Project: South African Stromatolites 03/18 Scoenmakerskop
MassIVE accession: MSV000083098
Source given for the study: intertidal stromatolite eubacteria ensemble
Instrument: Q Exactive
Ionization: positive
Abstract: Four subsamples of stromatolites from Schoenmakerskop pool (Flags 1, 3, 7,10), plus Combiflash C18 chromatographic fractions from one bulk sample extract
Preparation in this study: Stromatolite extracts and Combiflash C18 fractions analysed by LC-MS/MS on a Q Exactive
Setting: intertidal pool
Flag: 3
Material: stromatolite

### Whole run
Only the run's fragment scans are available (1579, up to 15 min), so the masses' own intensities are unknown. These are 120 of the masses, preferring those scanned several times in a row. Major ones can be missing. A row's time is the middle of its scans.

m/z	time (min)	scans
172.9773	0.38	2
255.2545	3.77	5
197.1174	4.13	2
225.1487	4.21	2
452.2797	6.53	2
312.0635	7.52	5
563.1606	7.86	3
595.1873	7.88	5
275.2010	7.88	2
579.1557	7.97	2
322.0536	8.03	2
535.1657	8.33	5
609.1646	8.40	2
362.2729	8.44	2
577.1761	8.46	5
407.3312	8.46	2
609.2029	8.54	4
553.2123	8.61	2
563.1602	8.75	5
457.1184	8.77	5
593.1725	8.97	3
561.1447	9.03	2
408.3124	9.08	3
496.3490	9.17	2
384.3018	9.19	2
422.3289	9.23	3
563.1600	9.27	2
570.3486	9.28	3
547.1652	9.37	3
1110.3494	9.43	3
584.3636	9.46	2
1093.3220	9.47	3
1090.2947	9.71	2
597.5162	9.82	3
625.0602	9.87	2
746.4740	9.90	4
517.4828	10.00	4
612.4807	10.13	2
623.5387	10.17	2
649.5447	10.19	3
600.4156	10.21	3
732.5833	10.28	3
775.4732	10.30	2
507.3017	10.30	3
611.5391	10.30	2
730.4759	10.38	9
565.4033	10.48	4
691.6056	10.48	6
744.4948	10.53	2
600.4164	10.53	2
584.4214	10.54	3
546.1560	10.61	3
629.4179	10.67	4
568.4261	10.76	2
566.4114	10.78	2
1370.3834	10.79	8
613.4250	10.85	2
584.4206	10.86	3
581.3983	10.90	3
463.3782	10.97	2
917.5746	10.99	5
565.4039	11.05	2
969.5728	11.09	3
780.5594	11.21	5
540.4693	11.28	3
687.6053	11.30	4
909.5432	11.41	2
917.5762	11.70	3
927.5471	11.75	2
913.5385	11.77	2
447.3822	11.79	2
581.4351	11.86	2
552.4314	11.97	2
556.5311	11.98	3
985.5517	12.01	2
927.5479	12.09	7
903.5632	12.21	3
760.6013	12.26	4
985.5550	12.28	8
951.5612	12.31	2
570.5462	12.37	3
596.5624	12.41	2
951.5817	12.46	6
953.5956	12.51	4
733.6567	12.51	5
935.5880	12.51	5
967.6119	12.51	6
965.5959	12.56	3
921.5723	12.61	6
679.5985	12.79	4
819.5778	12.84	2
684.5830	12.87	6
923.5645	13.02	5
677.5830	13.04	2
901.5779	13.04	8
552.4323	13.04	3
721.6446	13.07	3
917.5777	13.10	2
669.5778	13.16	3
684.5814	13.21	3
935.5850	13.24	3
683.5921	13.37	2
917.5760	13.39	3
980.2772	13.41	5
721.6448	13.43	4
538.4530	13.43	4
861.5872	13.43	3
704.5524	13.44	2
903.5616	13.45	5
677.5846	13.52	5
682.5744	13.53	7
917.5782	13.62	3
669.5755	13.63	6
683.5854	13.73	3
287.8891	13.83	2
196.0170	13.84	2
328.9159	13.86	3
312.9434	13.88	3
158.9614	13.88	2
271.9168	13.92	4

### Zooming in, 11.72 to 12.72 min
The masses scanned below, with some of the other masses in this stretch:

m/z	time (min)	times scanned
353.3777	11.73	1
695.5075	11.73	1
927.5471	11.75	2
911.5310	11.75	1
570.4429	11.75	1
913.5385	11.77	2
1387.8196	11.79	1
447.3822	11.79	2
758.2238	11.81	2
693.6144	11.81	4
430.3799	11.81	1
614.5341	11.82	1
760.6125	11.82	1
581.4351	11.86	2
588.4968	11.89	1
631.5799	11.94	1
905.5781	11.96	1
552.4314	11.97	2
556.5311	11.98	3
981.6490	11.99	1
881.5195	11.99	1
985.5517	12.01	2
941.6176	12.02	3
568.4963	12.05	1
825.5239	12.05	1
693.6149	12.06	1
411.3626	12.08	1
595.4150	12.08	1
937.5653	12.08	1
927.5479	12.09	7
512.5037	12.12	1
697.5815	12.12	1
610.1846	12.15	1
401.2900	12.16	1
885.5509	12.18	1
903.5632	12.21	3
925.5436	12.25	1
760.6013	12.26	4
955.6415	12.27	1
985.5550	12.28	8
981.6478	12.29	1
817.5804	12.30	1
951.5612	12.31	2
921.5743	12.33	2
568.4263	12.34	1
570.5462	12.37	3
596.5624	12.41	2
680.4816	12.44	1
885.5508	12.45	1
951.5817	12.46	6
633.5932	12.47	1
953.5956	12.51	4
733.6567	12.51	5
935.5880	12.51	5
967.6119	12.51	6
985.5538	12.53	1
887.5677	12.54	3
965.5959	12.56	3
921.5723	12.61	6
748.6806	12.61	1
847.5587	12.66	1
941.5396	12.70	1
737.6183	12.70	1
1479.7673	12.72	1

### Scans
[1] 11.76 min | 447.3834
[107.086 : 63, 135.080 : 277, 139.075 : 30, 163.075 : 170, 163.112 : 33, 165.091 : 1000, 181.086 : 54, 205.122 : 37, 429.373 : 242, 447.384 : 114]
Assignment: Composition C29H51O3+; not identified further. Likely class: Prenol lipids.
Fragment ions: 107.086 C8H11+; 135.080 C9H11O+; 163.075 C10H11O2+; 165.091 C10H13O2+; 181.086 C10H13O3+; 429.373 C29H49O2+; 447.384 C29H51O3+ precursor

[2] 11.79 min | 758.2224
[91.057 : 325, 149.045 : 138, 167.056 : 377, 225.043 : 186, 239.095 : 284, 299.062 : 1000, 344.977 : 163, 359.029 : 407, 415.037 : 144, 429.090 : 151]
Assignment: Likely siloxane background ion.

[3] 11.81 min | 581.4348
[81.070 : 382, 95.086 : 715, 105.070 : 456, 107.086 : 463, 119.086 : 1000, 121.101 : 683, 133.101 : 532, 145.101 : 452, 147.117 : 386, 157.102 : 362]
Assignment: C41H57O2+; most likely C41H56O2 as [M+H]+. No structure assigned.
Fragment ions: 81.070 C6H9+; 95.086 C7H11+; 105.070 C8H9+; 107.086 C8H11+; 119.086 C9H11+; 121.101 C9H13+; 133.101 C10H13+; 145.101 C11H13+; 147.117 C11H15+; 157.102 C12H13+

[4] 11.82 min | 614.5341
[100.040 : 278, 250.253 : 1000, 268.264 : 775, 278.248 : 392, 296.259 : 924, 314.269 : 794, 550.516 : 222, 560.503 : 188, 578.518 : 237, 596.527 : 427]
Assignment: A weak lead: Cer 36:1;O5, C36H71NO6, [M+H]+.
Fragment ions: 100.040 C4H6NO2+; 250.253 C17H32N+; 268.264 C17H34NO+; 278.248 C18H32NO+; 296.259 C18H34NO2+; 314.269 C18H36NO3+; 560.503 C36H66NO3+; 596.527 C36H70NO5+

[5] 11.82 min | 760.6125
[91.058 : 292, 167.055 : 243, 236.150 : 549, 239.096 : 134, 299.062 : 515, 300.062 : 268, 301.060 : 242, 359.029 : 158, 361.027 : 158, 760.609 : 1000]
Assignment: Lipid: DGTS 36:4 (C46H81NO7, [M+H]+).
Fragment ions: 167.055 C5H11O6+; 236.150 C10H22NO5+; 239.096 C15H13NO2+•; 760.609 C46H82NO7+ precursor

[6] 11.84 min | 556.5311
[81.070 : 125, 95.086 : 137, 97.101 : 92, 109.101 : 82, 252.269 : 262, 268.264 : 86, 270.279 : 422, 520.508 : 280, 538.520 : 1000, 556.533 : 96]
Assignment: C34H70NO4+; most likely C34H69NO4 as [M+H]+. No structure assigned. Likely class: Sphingolipids.
Fragment ions: 81.070 C6H9+; 95.086 C7H11+; 97.101 C7H13+; 109.101 C8H13+; 252.269 C17H34N+; 268.264 C17H34NO+; 270.279 C17H36NO+; 520.508 C34H66NO2+; 538.520 C34H68NO3+; 556.533 C34H70NO4+ precursor

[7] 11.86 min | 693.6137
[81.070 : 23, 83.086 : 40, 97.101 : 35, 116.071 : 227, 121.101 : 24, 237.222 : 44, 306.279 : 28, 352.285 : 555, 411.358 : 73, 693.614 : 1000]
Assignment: C42H81N2O5+; most likely C42H80N2O5 as [M+H]+. No structure assigned. Likely class: Carboxylic acids and derivatives. A better scan would help confirm this.
Possible structures for C42H80N2O5 [M+H]+ (probability): CCCCCCCCC=CCCCCCCCC(=O)OC(CCCCCCCCCC)CCCCCCCC(=O)NC(CCCN)C(=O)O (0.12); CCCCCCCCC=CCCCCCCCC(=O)OC(CCCCCCCCCCCCCCCC)CC(=O)NC(CCCN)C(=O)O (in silico) (0.05); CCCCCCCCCCCCCCCC(CC(=O)NC(CCCN)C(=O)O)OC(=O)CCCCCCCCCC1CC1CCCCCC (0.04); other (0.79)
Fragment ions: 81.070 C6H9+; 83.086 C6H11+; 97.101 C7H13+; 116.071 C5H10NO2+; 121.101 C9H13+; 237.222 C16H29O+; 306.279 C20H36NO+; 352.285 C21H38NO3+; 411.358 C24H47N2O3+; 693.614 C42H81N2O5+ precursor

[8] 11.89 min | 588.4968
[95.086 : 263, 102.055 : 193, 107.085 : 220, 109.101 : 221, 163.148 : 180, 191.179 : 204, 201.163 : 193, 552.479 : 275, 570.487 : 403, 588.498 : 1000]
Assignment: C37H66NO4+; most likely C37H65NO4 as [M+H]+. No structure assigned. Likely class: Prenol lipids.
Possible structures for C37H65NO4 [M+H]+ (probability): CC(=O)NCC(O)C(O)C(O)CCC(C)C1CCC2(C)C1CCC1(C)C2CCC2C3(C)CCCC(C)(C)C3CCC21C (in silico) (0.15); CC(=O)OC(CN)C(O)C(O)CCC(C)C1CCC2(C)C1CCC1(C)C2CCC2C3(C)CCCC(C)(C)C3CCC21C (0.07); other (0.78)
Fragment ions: 95.086 C7H11+; 102.055 C4H8NO2+; 107.085 C8H11+; 109.101 C8H13+; 163.148 C12H19+; 191.179 C14H23+; 201.163 C15H21+; 552.479 C37H62NO2+; 570.487 C37H64NO3+; 588.498 C37H66NO4+ precursor

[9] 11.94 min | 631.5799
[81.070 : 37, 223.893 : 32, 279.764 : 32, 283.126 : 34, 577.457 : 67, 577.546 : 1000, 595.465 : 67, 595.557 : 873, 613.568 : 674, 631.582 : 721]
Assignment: Ranked ion formulas (unconfirmed): C40H75N2O3+, score 0.51; C38H80O4P+, score 0.33. If right, neutral C40H74N2O3, [M+H]+. Under C40H75N2O3+: fragment formulas: 613.568 C40H73N2O2+, 595.557 C40H71N2O+, 577.546 C40H69N2+. Mass differences fit H2O to 613.568, 2 H2O to 595.557, 3 H2O to 577.546.

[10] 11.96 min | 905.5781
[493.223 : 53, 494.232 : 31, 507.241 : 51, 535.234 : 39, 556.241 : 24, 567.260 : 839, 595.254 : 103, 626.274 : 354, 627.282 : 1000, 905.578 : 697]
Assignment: Tentative composition C55H77N4O7+. This ion alone may not settle the call.
Fragment ions: 507.241 C31H31N4O3+; 567.260 C33H35N4O5+; 595.254 C34H35N4O6+; 626.274 C35H38N4O7+•; 627.282 C35H39N4O7+; 905.578 C55H77N4O7+ precursor

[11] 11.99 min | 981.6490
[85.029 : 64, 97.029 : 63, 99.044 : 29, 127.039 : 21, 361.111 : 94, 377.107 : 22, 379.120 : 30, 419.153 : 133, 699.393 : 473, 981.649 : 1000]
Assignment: By mass alone: 99.044 C5H7O2+, 97.029 C5H5O2+, 85.029 C4H5O2+.

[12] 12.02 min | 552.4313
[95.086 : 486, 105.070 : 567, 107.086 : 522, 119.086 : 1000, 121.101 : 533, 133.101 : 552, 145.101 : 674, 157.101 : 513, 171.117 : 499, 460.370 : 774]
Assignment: By mass alone: 171.117 C13H15+, 157.101 C12H13+, 145.101 C11H13+, 133.101 C10H13+, 121.101 C9H13+, 119.086 C9H11+, 107.086 C8H11+, 105.070 C8H9+, 95.086 C7H11+.

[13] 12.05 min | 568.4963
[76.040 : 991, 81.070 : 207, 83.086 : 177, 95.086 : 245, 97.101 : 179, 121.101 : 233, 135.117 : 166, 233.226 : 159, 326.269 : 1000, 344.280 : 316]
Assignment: Tentatively CC(C)CCCCCCCCCCCC(=O)OC(CCCCCCCCCCCC(C)C)CC(=O)NCC(=O)O or a related isomer (C34H65NO5, [M+H]+). Likely class: Carboxylic acids and derivatives.
Possible structures for C34H65NO5 [M+H]+ (probability): CC(C)CCCCCCCCCCCC(=O)OC(CCCCCCCCCCCC(C)C)CC(=O)NCC(=O)O (0.30); other (0.70)
Fragment ions: 76.040 C2H6NO2+; 81.070 C6H9+; 83.086 C6H11+; 95.086 C7H11+; 97.101 C7H13+; 121.101 C9H13+; 135.117 C10H15+; 233.226 C17H29+; 326.269 C19H36NO3+; 344.280 C19H38NO4+

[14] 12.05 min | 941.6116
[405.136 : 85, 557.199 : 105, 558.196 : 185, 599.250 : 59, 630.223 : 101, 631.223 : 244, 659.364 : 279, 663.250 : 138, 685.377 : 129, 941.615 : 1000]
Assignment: No confident match or formula.

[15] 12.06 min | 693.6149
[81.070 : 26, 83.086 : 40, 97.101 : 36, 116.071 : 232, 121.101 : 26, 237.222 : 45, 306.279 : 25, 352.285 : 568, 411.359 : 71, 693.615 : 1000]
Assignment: C42H81N2O5+; most likely C42H80N2O5 as [M+H]+. No structure assigned. Likely class: Carboxylic acids and derivatives. A better scan would help confirm this.
Possible structures for C42H80N2O5 [M+H]+ (probability): CCCCCCCCC=CCCCCCCCC(=O)OC(CCCCCCCCCC)CCCCCCCC(=O)NC(CCCN)C(=O)O (0.12); CCCCCCCCC=CCCCCCCCC(=O)OC(CCCCCCCCCCCCCCCC)CC(=O)NC(CCCN)C(=O)O (in silico) (0.05); CCCCCCCCCCCCCCCC(CC(=O)NC(CCCN)C(=O)O)OC(=O)CCCCCCCCCC1CC1CCCCCC (0.04); other (0.79)
Fragment ions: 81.070 C6H9+; 83.086 C6H11+; 97.101 C7H13+; 116.071 C5H10NO2+; 121.101 C9H13+; 237.222 C16H29O+; 306.279 C20H36NO+; 352.285 C21H38NO3+; 411.359 C24H47N2O3+; 693.615 C42H81N2O5+ precursor

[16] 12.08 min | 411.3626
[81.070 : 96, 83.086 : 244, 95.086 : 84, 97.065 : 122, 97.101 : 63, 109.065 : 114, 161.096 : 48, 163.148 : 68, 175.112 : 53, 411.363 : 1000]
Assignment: C29H47O+; most likely C29H46O as [M+H]+. No structure assigned.
Possible structures for C29H46O [M+H]+ (probability): Stigmasta-4,22-dien-3-one, CCC(C=CC(C)C1CCC2C3CCC4=CC(=O)CCC4(C)C3CCC12C)C(C)C (0.49); other (0.51)
Fragment ions: 81.070 C6H9+; 83.086 C6H11+; 95.086 C7H11+; 97.065 C6H9O+; 97.101 C7H13+; 109.065 C7H9O+; 161.096 C11H13O+; 163.148 C12H19+; 175.112 C12H15O+; 411.363 C29H47O+ precursor

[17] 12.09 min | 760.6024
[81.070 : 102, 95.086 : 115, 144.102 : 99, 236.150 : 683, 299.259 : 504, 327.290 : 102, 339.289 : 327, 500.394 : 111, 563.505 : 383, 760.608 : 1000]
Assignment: By mass alone: 144.102 C7H14NO2+, 95.086 C7H11+, 81.070 C6H9+.

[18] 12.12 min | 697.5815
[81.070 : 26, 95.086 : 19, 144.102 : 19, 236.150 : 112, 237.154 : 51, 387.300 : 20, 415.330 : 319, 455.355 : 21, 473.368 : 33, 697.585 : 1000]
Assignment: By mass alone: 95.086 C7H11+, 81.070 C6H9+.

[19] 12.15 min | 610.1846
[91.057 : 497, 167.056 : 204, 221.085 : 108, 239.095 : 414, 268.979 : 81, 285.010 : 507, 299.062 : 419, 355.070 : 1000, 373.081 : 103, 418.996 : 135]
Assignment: Likely siloxane background ion.

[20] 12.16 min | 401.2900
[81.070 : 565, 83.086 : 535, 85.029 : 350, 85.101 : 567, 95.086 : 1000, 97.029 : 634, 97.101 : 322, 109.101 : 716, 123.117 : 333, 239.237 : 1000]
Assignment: Composition C22H41O6+; not identified further.
Fragment ions: 81.070 C6H9+; 83.086 C6H11+; 85.029 C4H5O2+; 85.101 C6H13+; 95.086 C7H11+; 97.029 C5H5O2+; 97.101 C7H13+; 109.101 C8H13+; 123.117 C9H15+; 239.237 C16H31O+

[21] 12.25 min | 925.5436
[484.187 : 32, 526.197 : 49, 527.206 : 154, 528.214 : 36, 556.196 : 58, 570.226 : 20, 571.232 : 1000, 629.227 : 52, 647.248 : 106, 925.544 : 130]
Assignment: C55H74N4NaO7+; most likely C55H74N4O7 as [M+Na]+. No structure assigned. Likely class: Tetrapyrroles and derivatives. This ion alone may not settle the call.
Fragment ions: 629.227 C36H34N2NaO7+; 925.544 C55H74N4NaO7+ precursor

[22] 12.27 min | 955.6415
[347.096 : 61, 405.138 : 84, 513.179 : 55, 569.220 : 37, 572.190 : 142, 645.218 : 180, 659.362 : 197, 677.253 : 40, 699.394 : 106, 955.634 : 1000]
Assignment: No annotation.

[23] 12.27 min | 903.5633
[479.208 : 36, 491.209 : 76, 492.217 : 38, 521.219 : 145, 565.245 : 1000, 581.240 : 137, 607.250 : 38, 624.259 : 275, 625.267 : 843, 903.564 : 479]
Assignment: Comes out with scan 21, and the two masses fit one molecule, C55H74N4O7, as [M+Na]+ there and [M+H]+ here. The ion is then C55H75N4O7+.
Fragment ions: 521.219 C31H29N4O4+; 565.245 C33H33N4O5+; 581.240 C33H33N4O6+; 624.259 C35H36N4O7+•; 625.267 C35H37N4O7+; 903.564 C55H75N4O7+ precursor

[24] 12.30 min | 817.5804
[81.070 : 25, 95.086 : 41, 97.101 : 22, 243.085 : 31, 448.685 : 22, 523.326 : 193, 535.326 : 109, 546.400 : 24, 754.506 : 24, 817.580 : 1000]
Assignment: By mass alone: 97.101 C7H13+, 95.086 C7H11+, 81.070 C6H9+.

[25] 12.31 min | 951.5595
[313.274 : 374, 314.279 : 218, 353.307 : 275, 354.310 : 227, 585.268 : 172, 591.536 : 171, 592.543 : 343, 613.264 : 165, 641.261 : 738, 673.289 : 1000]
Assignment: No annotation.

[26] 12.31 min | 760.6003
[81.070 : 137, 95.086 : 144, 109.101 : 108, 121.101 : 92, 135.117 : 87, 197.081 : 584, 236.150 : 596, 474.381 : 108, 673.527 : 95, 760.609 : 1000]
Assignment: By mass alone: 135.117 C10H15+, 121.101 C9H13+, 109.101 C8H13+, 95.086 C7H11+, 81.070 C6H9+.

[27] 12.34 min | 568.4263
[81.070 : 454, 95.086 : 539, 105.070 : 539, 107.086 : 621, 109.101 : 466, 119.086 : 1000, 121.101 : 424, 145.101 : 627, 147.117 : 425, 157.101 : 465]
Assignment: Ranked ion formulas (unconfirmed): C38H54N3O+, score 0.09. By mass alone: 157.101 C12H13+, 147.117 C11H15+, 145.101 C11H13+, 121.101 C9H13+, 119.086 C9H11+, 109.101 C8H13+, 107.086 C8H11+, 105.070 C8H9+, 95.086 C7H11+, 81.070 C6H9+.

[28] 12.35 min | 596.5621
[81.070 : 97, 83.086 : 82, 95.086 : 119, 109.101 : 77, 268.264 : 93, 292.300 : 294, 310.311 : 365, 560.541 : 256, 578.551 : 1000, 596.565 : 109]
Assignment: Lipid Cer 37:1;O3 (C37H73NO4, [M+H]+); chains and positions are not fixed.
Fragment ions: 81.070 C6H9+; 83.086 C6H11+; 95.086 C7H11+; 109.101 C8H13+; 268.264 C17H34NO+; 292.300 C20H38N+; 310.311 C20H40NO+; 560.541 C37H70NO2+; 578.551 C37H72NO3+; 596.565 C37H74NO4+ precursor

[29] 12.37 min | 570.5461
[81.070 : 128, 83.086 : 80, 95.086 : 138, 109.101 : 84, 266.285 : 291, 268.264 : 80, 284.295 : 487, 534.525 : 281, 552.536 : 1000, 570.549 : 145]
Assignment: C35H72NO4+; most likely C35H71NO4 as [M+H]+. No structure assigned. Likely class: Sphingolipids.
Fragment ions: 81.070 C6H9+; 83.086 C6H11+; 95.086 C7H11+; 109.101 C8H13+; 266.285 C18H36N+; 268.264 C17H34NO+; 284.295 C18H38NO+; 534.525 C35H68NO2+; 552.536 C35H70NO3+; 570.549 C35H72NO4+ precursor

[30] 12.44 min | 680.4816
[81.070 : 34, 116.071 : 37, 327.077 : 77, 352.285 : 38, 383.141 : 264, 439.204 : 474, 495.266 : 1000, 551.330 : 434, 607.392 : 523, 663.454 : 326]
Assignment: [M+NH4]+ of C42H63O4P, probably Tris(2,4-di-tert-butylphenyl)phosphate, CC(C)(C)c1ccc(OP(=O)(Oc2ccc(C(C)(C)C)cc2C(C)(C)C)Oc2ccc(C(C)(C)C)cc2C(C)(C)C)c(C(C)(C)C)c1. Likely class: Organic phosphoric acids and derivatives.
Possible structures for C42H63O4P [M+NH4]+ (probability): Tris(2,4-di-tert-butylphenyl)phosphate, CC(C)(C)c1ccc(OP(=O)(Oc2ccc(C(C)(C)C)cc2C(C)(C)C)Oc2ccc(C(C)(C)C)cc2C(C)(C)C)c(C(C)(C)C)c1 (0.83); other (0.17)
Fragment ions: 327.077 C18H16O4P+; 383.141 C22H24O4P+; 439.204 C26H32O4P+; 495.266 C30H40O4P+; 551.330 C34H48O4P+; 607.392 C38H56O4P+; 663.454 C42H64O4P+

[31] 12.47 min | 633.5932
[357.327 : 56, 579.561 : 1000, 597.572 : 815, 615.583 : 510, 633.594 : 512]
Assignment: Tentative composition C40H77N2O3+.
Fragment ions: 579.561 C40H71N2+; 597.572 C40H73N2O+; 615.583 C40H75N2O2+; 633.594 C40H77N2O3+ precursor

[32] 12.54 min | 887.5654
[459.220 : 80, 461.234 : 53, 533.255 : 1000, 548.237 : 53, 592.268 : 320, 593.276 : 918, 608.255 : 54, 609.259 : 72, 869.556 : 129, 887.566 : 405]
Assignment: Tentative composition C55H75N4O6+.
Fragment ions: 533.255 C33H33N4O3+; 592.268 C37H38NO6+; 593.276 C35H37N4O5+; 869.556 C55H73N4O5+; 887.566 C55H75N4O6+ precursor

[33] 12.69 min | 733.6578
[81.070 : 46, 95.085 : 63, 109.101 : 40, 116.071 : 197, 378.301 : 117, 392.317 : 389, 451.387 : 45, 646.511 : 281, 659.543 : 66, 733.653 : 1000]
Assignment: By mass alone: 116.071 C5H10NO2+, 109.101 C8H13+, 95.085 C7H11+, 81.070 C6H9+.

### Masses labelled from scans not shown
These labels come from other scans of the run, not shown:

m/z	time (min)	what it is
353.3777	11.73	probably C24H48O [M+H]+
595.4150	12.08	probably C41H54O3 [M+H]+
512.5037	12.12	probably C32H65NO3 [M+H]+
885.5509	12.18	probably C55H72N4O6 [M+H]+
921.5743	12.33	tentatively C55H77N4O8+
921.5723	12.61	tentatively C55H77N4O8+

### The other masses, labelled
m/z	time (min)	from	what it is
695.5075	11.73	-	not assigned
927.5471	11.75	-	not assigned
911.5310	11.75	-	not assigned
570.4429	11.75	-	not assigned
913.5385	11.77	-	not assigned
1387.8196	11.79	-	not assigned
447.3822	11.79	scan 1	C29H51O3+
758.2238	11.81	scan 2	probably a siloxane background ion
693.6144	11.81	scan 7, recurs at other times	probably C42H80N2O5 [M+H]+ (perhaps background, or a peak's tail)
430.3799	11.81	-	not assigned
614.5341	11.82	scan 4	tentatively Cer 36:1;O5, C36H71NO6 [M+H]+
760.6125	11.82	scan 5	DGTS 36:4, C46H81NO7 [M+H]+
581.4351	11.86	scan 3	probably C41H56O2 [M+H]+
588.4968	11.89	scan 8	probably C37H65NO4 [M+H]+
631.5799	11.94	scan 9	not assigned
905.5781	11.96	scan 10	tentatively C55H77N4O7+
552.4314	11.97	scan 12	not assigned
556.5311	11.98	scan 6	probably C34H69NO4 [M+H]+
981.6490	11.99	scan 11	not assigned
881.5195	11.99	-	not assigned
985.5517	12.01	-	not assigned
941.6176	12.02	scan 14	not assigned
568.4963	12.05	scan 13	tentatively CC(C)CCCCCCCCCCCC(=O)OC(CCCCCCCCCCCC(C)C)CC(=O)NCC(=O)O or an isomer, C34H65NO5 [M+H]+
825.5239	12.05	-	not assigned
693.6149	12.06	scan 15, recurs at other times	probably C42H80N2O5 [M+H]+ (perhaps background, or a peak's tail)
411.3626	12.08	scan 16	probably C29H46O [M+H]+
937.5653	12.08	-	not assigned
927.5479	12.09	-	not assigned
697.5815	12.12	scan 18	not assigned
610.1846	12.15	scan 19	probably a siloxane background ion
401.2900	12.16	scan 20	C22H41O6+
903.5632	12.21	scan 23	probably C55H74N4O7 [M+H]+
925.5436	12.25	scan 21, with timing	probably [M+Na]+ of the molecule that gives 903.5632 (C55H74N4O7)
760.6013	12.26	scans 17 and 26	not assigned
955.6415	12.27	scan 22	not assigned
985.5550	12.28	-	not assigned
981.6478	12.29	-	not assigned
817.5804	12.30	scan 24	not assigned
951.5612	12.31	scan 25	not assigned
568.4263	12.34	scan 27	not assigned
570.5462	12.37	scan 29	probably C35H71NO4 [M+H]+
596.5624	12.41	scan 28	Cer 37:1;O3, C37H73NO4 [M+H]+
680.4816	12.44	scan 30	likely Tris(2,4-di-tert-butylphenyl)phosphate, C42H63O4P [M+NH4]+, usually a lab contaminant
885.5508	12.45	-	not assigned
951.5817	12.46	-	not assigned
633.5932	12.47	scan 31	tentatively C40H77N2O3+
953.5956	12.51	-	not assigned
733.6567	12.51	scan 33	not assigned
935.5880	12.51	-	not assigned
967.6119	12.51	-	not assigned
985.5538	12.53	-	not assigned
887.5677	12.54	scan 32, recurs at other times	tentatively C55H75N4O6+ (perhaps background, or a peak's tail)
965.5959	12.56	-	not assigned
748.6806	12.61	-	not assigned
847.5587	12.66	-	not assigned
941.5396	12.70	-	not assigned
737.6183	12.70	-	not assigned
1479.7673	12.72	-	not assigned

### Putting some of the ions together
- At 12.21 min, 2 masses probably come from one molecule, C55H74N4O7: 903.5632 [M+H]+ and 925.5436 [M+Na]+.